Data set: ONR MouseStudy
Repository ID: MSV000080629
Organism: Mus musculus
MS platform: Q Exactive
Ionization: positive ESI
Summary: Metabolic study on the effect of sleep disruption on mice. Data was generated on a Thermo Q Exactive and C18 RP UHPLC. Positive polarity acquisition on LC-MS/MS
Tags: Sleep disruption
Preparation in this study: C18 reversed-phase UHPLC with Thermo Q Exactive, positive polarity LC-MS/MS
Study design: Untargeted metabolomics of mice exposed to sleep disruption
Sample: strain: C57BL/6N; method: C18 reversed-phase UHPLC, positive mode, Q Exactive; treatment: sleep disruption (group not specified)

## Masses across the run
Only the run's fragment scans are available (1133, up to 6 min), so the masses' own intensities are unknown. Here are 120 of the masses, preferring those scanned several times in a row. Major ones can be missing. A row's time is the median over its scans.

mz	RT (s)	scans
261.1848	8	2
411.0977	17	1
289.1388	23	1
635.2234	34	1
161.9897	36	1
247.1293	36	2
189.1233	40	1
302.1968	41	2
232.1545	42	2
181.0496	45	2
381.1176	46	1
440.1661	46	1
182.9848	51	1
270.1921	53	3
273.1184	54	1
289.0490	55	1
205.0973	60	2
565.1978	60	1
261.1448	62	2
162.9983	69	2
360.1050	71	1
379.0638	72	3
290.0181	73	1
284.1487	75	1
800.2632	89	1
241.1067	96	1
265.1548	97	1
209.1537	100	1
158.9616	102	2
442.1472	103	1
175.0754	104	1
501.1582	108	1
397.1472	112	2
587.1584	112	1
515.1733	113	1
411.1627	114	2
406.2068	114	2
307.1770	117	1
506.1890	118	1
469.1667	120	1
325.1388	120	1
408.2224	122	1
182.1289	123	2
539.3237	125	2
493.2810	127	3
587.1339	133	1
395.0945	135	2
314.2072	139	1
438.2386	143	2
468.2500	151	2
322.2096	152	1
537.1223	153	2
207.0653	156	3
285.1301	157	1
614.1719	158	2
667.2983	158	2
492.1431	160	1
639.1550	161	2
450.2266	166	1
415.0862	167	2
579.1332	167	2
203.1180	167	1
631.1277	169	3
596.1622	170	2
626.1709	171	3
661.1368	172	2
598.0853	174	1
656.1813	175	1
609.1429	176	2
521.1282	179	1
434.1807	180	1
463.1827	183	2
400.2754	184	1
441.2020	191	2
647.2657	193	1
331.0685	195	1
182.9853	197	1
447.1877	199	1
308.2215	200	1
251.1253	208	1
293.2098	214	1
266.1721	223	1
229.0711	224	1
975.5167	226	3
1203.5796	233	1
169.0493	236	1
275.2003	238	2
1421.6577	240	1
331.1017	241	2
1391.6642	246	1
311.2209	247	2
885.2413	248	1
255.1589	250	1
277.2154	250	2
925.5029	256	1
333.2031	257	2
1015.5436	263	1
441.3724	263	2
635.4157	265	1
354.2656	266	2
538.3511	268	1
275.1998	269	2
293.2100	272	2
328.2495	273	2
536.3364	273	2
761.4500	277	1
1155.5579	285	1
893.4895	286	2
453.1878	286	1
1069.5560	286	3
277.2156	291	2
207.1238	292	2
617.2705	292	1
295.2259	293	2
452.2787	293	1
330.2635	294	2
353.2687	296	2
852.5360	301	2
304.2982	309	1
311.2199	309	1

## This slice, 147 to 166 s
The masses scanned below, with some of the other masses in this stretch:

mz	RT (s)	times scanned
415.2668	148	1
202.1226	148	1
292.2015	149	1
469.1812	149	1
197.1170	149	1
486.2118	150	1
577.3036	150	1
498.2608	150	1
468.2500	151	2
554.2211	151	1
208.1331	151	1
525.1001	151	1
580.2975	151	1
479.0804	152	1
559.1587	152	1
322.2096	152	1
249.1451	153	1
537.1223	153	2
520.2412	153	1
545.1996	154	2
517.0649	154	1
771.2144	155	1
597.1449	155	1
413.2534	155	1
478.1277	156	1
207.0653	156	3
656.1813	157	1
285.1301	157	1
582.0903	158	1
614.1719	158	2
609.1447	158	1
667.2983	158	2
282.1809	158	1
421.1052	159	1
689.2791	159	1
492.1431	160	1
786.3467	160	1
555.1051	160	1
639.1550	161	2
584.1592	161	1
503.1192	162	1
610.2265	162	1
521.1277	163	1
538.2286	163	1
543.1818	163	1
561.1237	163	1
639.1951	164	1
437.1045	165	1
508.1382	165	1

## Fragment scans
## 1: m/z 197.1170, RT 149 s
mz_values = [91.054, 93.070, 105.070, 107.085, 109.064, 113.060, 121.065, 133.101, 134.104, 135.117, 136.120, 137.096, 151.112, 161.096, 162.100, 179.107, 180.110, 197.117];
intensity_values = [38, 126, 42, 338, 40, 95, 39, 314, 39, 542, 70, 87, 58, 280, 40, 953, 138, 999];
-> Putatively Loliolide (C11H16O3, [M+H]+): CC1(C)CC(O)CC2(C)OC(=O)C=C12 Stereochemistry is not determined.
Peak formulas, by exact mass: 91.054 C7H7+ | 93.070 C7H9+ | 105.070 C8H9+ | 107.085 C8H11+ | 109.064 C7H9O+ | 113.060 C6H9O2+ | 121.065 C8H9O+ | 133.101 C10H13+ | 135.117 C10H15+ | 137.096 C9H13O+ | 151.112 C10H15O+ | 161.096 C11H13O+ | 179.107 C11H15O2+ | 197.117 C11H17O3+ (precursor)

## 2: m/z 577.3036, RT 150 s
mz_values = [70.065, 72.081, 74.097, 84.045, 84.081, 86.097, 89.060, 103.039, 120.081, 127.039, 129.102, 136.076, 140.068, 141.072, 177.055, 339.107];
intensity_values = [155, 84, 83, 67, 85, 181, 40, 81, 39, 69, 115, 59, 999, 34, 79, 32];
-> Low-mass fragments fit 136.076 C8H10NO+, 103.039 C4H7O3+, 86.097 C5H12N+, 84.081 C5H10N+, 84.045 C4H6NO+, 74.097 C4H12N+, 72.081 C4H10N+, 70.065 C4H8N+.

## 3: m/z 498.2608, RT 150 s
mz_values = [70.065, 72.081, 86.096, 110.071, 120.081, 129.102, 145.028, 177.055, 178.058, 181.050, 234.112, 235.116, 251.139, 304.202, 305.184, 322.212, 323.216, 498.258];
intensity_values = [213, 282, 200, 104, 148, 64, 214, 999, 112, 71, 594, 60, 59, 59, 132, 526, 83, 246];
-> Ion C27H36N3O6+, likely [M+H]+ of C27H35N3O6; structure open. Estimated probability 0.98. Likely class: Cinnamic acids and derivatives.
Candidates for C27H35N3O6 [M+H]+, with the chance of each: COc1cc(C=CC(=O)NCCCN(CCCCN)C(=O)C=Cc2ccc(O)c(OC)c2)ccc1O, p=29% | Di-feruloyl-spermidine, COc1cc(C=CC(=O)NCCCCNCCCNC(=O)C=Cc2ccc(O)c(OC)c2)ccc1O, p=17% | COc1cc(C=CC(=O)NCCCCN(CCCN)C(=O)C=Cc2ccc(O)c(OC)c2)ccc1O, p=5% | not listed, p=49%
Peak formulas, by exact mass: 70.065 C4H8N+ | 72.081 C4H10N+ | 86.096 C5H12N+ | 110.071 C5H8N3+ | 120.081 C8H10N+ | 129.102 C6H13N2O+ | 145.028 C9H5O2+ | 177.055 C10H9O3+ | 181.050 C9H9O4+ | 234.112 C13H16NO3+ | 251.139 C13H19N2O3+ | 304.202 C17H26N3O2+ | 322.212 C17H28N3O3+ | 498.258 C27H36N3O6+ (precursor)

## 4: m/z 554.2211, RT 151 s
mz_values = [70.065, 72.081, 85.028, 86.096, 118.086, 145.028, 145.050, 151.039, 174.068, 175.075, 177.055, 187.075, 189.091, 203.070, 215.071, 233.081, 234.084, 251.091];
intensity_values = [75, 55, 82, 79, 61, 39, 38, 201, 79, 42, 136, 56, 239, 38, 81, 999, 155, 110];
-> Composition C26H36NO12+; not identified further. Estimated probability 0.99. Likely class: Lignan glycosides.
Peak formulas, by exact mass: 85.028 C4H5O2+ | 151.039 C8H7O3+ | 175.075 C11H11O2+ | 177.055 C10H9O3+ | 187.075 C12H11O2+ | 189.091 C12H13O2+ | 215.071 C13H11O3+ | 233.081 C13H13O4+ | 251.091 C13H15O5+

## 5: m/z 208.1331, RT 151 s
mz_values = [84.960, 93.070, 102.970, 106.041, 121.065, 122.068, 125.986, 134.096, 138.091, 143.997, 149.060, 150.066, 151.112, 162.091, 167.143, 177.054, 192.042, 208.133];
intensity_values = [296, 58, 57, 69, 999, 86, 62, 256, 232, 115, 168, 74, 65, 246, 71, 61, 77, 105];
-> Composition C12H18NO2+; not identified further. Estimated probability 1.00.
Peak formulas, by exact mass: 93.070 C7H9+ | 121.065 C8H9O+ | 134.096 C9H12N+ | 138.091 C8H12NO+ | 149.060 C9H9O2+ | 151.112 C10H15O+ | 162.091 C10H12NO+ | 208.133 C12H18NO2+ (precursor)

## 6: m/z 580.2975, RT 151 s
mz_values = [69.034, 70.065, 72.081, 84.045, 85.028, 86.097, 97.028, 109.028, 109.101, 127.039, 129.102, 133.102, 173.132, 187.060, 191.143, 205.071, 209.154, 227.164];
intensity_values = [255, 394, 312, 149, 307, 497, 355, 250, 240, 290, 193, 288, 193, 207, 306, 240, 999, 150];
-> Composition C26H46NO13+; not identified further. Estimated probability 1.00.
Peak formulas, by exact mass: 69.034 C4H5O+ | 85.028 C4H5O2+ | 97.028 C5H5O2+ | 109.028 C6H5O2+ | 109.101 C8H13+ | 127.039 C6H7O3+ | 133.102 C10H13+ | 173.132 C13H17+ | 187.060 C8H11O5+ | 191.143 C13H19O+ | 205.071 C8H13O6+ | 209.154 C13H21O2+ | 227.164 C13H23O3+

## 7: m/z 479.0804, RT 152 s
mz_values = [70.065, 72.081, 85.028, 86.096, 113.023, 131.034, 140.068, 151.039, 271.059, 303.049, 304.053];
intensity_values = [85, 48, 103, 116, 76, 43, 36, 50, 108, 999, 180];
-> Mass differences fit C6H8O6 to 303.049. Low-mass fragments fit 113.023 C5H5O3+, 86.096 C5H12N+, 85.028 C4H5O2+, 70.065 C4H8N+.

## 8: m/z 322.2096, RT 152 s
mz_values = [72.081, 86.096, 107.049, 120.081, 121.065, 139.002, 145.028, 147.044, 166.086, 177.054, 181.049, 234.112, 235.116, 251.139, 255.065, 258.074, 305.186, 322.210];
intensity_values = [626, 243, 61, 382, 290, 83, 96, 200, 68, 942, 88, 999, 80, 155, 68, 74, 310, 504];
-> Ion C17H28N3O3+, likely [M+H]+ of C17H27N3O3; structure open. Estimated probability 0.96.
Candidates for C17H27N3O3 [M+H]+, with the chance of each: COc1cc(C=CC(=O)NCCCCNCCCN)ccc1O, p=19% | COc1cc(C=CC(=O)NCCCNCCCCN)ccc1O (in silico), p=9% | not listed, p=72%
Peak formulas, by exact mass: 72.081 C4H10N+ | 86.096 C5H12N+ | 107.049 C7H7O+ | 120.081 C8H10N+ | 121.065 C8H9O+ | 145.028 C9H5O2+ | 147.044 C9H7O2+ | 166.086 C9H12NO2+ | 177.054 C10H9O3+ | 234.112 C13H16NO3+ | 251.139 C13H19N2O3+ | 305.186 C17H25N2O3+ | 322.210 C17H28N3O3+ (precursor)

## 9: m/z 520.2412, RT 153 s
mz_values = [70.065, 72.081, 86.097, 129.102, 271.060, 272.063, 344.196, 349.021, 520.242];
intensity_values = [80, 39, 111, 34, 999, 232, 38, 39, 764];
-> Appears at about the same time as scan 3, and the two masses fit one molecule, C27H35N3O6, as [M+H]+ there and [M+Na]+ here. That would make the ion C27H35N3NaO6+.
Peak formulas, by exact mass: 70.065 C4H8N+ | 86.097 C5H12N+ | 271.060 C15H11O5+ | 520.242 C27H35N3NaO6+ (precursor)

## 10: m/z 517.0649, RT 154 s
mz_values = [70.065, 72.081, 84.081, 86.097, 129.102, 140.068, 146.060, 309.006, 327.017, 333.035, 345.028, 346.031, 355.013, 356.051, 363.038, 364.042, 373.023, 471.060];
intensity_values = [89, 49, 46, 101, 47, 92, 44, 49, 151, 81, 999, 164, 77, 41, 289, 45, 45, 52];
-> Low-mass fragments fit 86.097 C5H12N+, 70.065 C4H8N+.

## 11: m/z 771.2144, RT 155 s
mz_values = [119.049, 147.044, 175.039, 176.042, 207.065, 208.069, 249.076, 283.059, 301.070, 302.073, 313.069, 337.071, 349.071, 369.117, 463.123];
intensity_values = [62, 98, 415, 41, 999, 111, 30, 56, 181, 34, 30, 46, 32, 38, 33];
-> Composition C37H39O18+; not identified further. Estimated probability 0.99.
Peak formulas, by exact mass: 119.049 C8H7O+ | 147.044 C9H7O2+ | 175.039 C10H7O3+ | 207.065 C11H11O4+ | 283.059 C16H11O5+ | 301.070 C16H13O6+ | 337.071 C19H13O6+

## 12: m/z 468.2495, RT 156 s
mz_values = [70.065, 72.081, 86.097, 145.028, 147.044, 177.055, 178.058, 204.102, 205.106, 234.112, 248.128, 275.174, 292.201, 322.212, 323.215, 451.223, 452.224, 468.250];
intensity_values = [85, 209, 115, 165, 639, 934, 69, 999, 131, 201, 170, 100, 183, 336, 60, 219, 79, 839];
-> Composition C26H34N3O5+; not identified further. Estimated probability 1.00. Likely class: Cinnamic acids and derivatives.
Peak formulas, by exact mass: 70.065 C4H8N+ | 72.081 C4H10N+ | 86.097 C5H12N+ | 145.028 C9H5O2+ | 147.044 C9H7O2+ | 177.055 C10H9O3+ | 204.102 C12H14NO2+ | 234.112 C13H16NO3+ | 248.128 C14H18NO3+ | 275.174 C16H23N2O2+ | 292.201 C16H26N3O2+ | 322.212 C17H28N3O3+ | 451.223 C26H31N2O5+ | 468.250 C26H34N3O5+ (precursor)

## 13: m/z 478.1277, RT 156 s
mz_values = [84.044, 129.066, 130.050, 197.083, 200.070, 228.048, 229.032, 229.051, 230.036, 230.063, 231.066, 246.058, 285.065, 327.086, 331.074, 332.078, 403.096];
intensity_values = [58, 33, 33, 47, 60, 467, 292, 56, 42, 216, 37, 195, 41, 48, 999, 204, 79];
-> [M+H]+ of C21H23N3O8S; a weak lead is CC1=C(SCC(NC(=O)CCC(N)C(=O)O)C(=O)NCC(=O)O)C(=O)c2ccccc2C1=O or something close to it. Estimated probability 0.52. Likely class: Carboxylic acids and derivatives.
Candidates for C21H23N3O8S [M+H]+, with the chance of each: CC1=C(SCC(NC(=O)CCC(N)C(=O)O)C(=O)NCC(=O)O)C(=O)c2ccccc2C1=O, p=41% | CC1=C(SCC(NC(=O)C(N)CCC(=O)O)C(=O)NCC(=O)O)C(=O)c2ccccc2C1=O, p=14% | NC(CCC(=O)NC(CSCC1=CC(=O)c2ccccc2C1=O)C(=O)NCC(=O)O)C(=O)O (in silico), p=3% | not listed, p=42%
Peak formulas, by exact mass: 84.044 C4H6NO+ | 228.048 C13H10NOS+ | 229.032 C13H9O2S+ | 246.058 C13H12NO2S+ | 331.074 C16H15N2O4S+ | 403.096 C19H19N2O6S+

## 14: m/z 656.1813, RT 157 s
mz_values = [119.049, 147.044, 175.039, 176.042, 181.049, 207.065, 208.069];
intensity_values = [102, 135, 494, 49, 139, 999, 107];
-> Ion C28H34NO17+, likely [M+NH4]+ of C28H30O17; structure open. Estimated probability 0.75.
Peak formulas, by exact mass: 119.049 C8H7O+ | 147.044 C9H7O2+ | 175.039 C10H7O3+ | 181.049 C9H9O4+ | 207.065 C11H11O4+

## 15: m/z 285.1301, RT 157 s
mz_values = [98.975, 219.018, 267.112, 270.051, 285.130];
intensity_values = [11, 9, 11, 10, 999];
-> Composition C12H22NaO6+; not identified further. This ion alone may not settle the call.

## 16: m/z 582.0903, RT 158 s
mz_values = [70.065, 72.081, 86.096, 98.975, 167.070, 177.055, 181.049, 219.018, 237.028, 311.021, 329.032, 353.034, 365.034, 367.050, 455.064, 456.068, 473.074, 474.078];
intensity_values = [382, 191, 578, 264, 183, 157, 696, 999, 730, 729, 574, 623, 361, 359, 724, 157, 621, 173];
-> Low-mass fragments fit 86.096 C5H12N+, 72.081 C4H10N+, 70.065 C4H8N+.

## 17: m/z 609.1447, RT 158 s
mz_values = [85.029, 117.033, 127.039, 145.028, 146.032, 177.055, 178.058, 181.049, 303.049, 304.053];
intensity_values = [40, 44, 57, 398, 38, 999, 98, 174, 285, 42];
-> Ion formula probably C27H29O16+. Estimated probability 0.73.
Peak formulas, by exact mass: 117.033 C8H5O+ | 127.039 C6H7O3+ | 145.028 C9H5O2+ | 177.055 C10H9O3+ | 181.049 C9H9O4+ | 303.049 C15H11O7+

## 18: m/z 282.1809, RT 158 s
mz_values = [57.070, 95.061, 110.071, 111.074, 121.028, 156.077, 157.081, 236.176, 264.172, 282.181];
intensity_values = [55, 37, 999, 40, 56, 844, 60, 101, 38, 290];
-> C14H23N3O3, [M+H]+, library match (level 2). SMILES n1c[nH]cc1CC(NC(=O)CCCCCCC)C(=O)O Alternative with the same formula: His-C8:0 (CCCCCCCC(=O)NC(Cc1ncc[nH]1)C(=O)O).
Peak formulas, by exact mass: 95.061 C5H7N2+ | 110.071 C5H8N3+ | 156.077 C6H10N3O2+ | 236.176 C13H22N3O+ | 264.172 C14H22N3O2+ | 282.181 C14H24N3O3+ (precursor)

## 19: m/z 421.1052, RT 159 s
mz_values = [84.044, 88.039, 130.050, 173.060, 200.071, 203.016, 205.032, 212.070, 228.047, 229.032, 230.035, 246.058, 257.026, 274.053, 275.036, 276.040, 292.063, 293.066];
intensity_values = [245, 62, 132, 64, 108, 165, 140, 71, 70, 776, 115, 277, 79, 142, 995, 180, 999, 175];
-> Ion C19H21N2O7S+, likely [M+H]+ of C19H20N2O7S; structure open. Estimated probability 0.86. Likely class: Carboxylic acids and derivatives.
Candidates for C19H20N2O7S [M+H]+, with the chance of each: CC1=C(SCC(NC(=O)CCC(N)C(=O)O)C(=O)O)C(=O)c2ccccc2C1=O (in silico), p=15% | NC(CCC(=O)SCC(N=Cc1cc(O)c2ccccc2c1O)C(=O)O)C(=O)O (in silico), p=3% | NC(CCC(=O)NC(CSCC1=CC(=O)c2ccccc2C1=O)C(=O)O)C(=O)O (in silico), p=3% | not listed, p=79%
Peak formulas, by exact mass: 84.044 C4H6NO+ | 88.039 C3H6NO2+ | 130.050 C5H8NO3+ | 173.060 C11H9O2+ | 200.071 C12H10NO2+ | 203.016 C11H7O2S+ | 205.032 C11H9O2S+ | 212.070 C13H10NO2+ | 228.047 C13H10NOS+ | 229.032 C13H9O2S+ | 246.058 C13H12NO2S+ | 257.026 C14H9O3S+ | 274.053 C14H12NO3S+ | 275.036 C14H11O4S+ | 292.063 C14H14NO4S+

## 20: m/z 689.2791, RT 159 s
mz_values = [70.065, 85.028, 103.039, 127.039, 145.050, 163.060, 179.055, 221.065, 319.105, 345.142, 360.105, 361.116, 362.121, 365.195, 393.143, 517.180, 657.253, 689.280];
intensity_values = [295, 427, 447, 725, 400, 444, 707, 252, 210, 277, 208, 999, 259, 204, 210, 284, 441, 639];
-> Candidate ion formulas, none certain: C29H46N4O13P+, score 0.85; C27H49N2O16S+, score 0.14. Top candidate: [M+H]+ of C29H45N4O13P. Assuming C29H46N4O13P+: fragment formulas: 657.253 C28H42N4O12P+, 393.143 C15H26N2O8P+, 163.060 C6H11O5+, 145.050 C6H9O4+, 127.039 C6H7O3+, 103.039 C4H7O3+, 85.028 C4H5O2+, 70.065 C4H8N+. Mass differences fit CH4O to 657.253.

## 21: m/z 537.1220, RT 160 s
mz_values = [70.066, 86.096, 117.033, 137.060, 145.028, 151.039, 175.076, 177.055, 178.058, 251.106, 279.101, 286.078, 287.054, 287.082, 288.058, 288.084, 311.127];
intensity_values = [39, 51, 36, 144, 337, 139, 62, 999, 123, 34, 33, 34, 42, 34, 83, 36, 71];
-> Ion formula probably C24H25O14+. This ion alone may not settle the call. Estimated probability 0.53.
Peak formulas, by exact mass: 137.060 C8H9O2+ | 145.028 C9H5O2+ | 151.039 C8H7O3+ | 175.076 C11H11O2+ | 177.055 C10H9O3+ | 287.054 C15H11O6+ | 311.127 C19H19O4+

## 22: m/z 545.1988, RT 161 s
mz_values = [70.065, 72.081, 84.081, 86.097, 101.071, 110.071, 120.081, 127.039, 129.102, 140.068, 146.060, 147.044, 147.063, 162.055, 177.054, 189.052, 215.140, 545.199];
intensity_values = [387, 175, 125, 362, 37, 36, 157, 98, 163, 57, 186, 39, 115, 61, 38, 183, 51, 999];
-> Low-mass fragments fit 127.039 C6H7O3+, 120.081 C8H10N+, 110.071 C5H8N3+, 101.071 C4H9N2O+, 86.097 C5H12N+, 84.081 C5H10N+, 72.081 C4H10N+, 70.065 C4H8N+.

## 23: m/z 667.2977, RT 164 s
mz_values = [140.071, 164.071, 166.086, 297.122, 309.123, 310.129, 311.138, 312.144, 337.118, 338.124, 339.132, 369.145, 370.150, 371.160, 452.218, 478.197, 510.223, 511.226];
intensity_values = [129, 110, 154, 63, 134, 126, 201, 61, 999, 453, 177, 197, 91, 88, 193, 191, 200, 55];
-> Ion C34H43N4O10+, likely [M+H]+ of C34H42N4O10; structure open. Estimated probability 0.70.
Peak formulas, by exact mass: 140.071 C7H10NO2+ | 164.071 C9H10NO2+ | 166.086 C9H12NO2+ | 297.122 C17H17N2O3+ | 309.123 C18H17N2O3+ | 310.129 C15H20NO6+ | 311.138 C18H19N2O3+ | 337.118 C19H17N2O4+ | 339.132 C19H19N2O4+ | 369.145 C20H21N2O5+ | 371.160 C20H23N2O5+ | 452.218 C25H30N3O5+ | 478.197 C26H28N3O6+ | 510.223 C27H32N3O7+

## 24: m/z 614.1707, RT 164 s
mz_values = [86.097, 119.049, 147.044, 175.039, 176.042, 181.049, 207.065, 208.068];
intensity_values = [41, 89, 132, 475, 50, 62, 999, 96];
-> Composition C26H32NO16+; not identified further. Estimated probability 0.94.
Peak formulas, by exact mass: 119.049 C8H7O+ | 147.044 C9H7O2+ | 175.039 C10H7O3+ | 181.049 C9H9O4+ | 207.065 C11H11O4+

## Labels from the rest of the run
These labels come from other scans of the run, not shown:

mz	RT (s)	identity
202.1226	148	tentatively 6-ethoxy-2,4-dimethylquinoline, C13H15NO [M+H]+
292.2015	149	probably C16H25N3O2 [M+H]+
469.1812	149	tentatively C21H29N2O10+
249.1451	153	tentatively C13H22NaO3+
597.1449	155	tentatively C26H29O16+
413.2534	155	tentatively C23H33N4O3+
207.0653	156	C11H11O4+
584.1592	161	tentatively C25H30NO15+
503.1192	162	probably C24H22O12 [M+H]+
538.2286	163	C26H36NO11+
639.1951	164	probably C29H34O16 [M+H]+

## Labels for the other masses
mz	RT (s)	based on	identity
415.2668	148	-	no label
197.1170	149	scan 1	putatively Loliolide, C11H16O3 [M+H]+
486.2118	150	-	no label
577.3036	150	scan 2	no label
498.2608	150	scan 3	probably C27H35N3O6 [M+H]+
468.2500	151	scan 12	C26H34N3O5+
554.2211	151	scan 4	C26H36NO12+
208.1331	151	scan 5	C12H18NO2+
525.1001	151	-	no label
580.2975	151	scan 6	C26H46NO13+
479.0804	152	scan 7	no label
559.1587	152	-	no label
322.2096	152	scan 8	probably C17H27N3O3 [M+H]+
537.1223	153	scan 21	tentatively C24H25O14+
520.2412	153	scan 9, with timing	probably [M+Na]+ of the molecule that gives 498.2608 (C27H35N3O6)
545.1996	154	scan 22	no label
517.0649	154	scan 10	no label
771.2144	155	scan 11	C37H39O18+
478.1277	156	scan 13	tentatively CC1=C(SCC(NC(=O)CCC(N)C(=O)O)C(=O)NCC(=O)O)C(=O)c2ccccc2C1=O or an isomer, C21H23N3O8S [M+H]+
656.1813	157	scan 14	probably C28H30O17 [M+NH4]+
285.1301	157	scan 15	probably C12H22NaO6+
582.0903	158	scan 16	no label
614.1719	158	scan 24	C26H32NO16+
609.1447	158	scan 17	tentatively C27H29O16+
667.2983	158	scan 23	probably C34H42N4O10 [M+H]+
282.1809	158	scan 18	putatively CCCCCCCC(=O)NC(Cc1c[nH]cn1)C(=O)O or an isomer, C14H23N3O3 [M+H]+
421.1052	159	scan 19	probably C19H20N2O7S [M+H]+
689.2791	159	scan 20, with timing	probably [M+Na]+ of the molecule that gives 667.2983 (C34H42N4O10)
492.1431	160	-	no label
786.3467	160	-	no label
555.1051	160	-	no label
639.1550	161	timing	probably [M+H]+ of the molecule that gives 656.1813 (C28H30O17)
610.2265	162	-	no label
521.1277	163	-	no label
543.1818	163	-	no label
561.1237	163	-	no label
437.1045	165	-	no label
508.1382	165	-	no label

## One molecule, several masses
- At 150 s, 2 masses probably come from one molecule, C27H35N3O6: 498.2608 [M+H]+ and 520.2412 [M+Na]+.
- At 157 s, 2 masses probably come from one molecule, C28H30O17: 656.1813 [M+NH4]+ and 639.1550 [M+H]+.
- At 158 s, 2 masses probably come from one molecule, C34H42N4O10: 667.2983 [M+H]+ and 689.2791 [M+Na]+.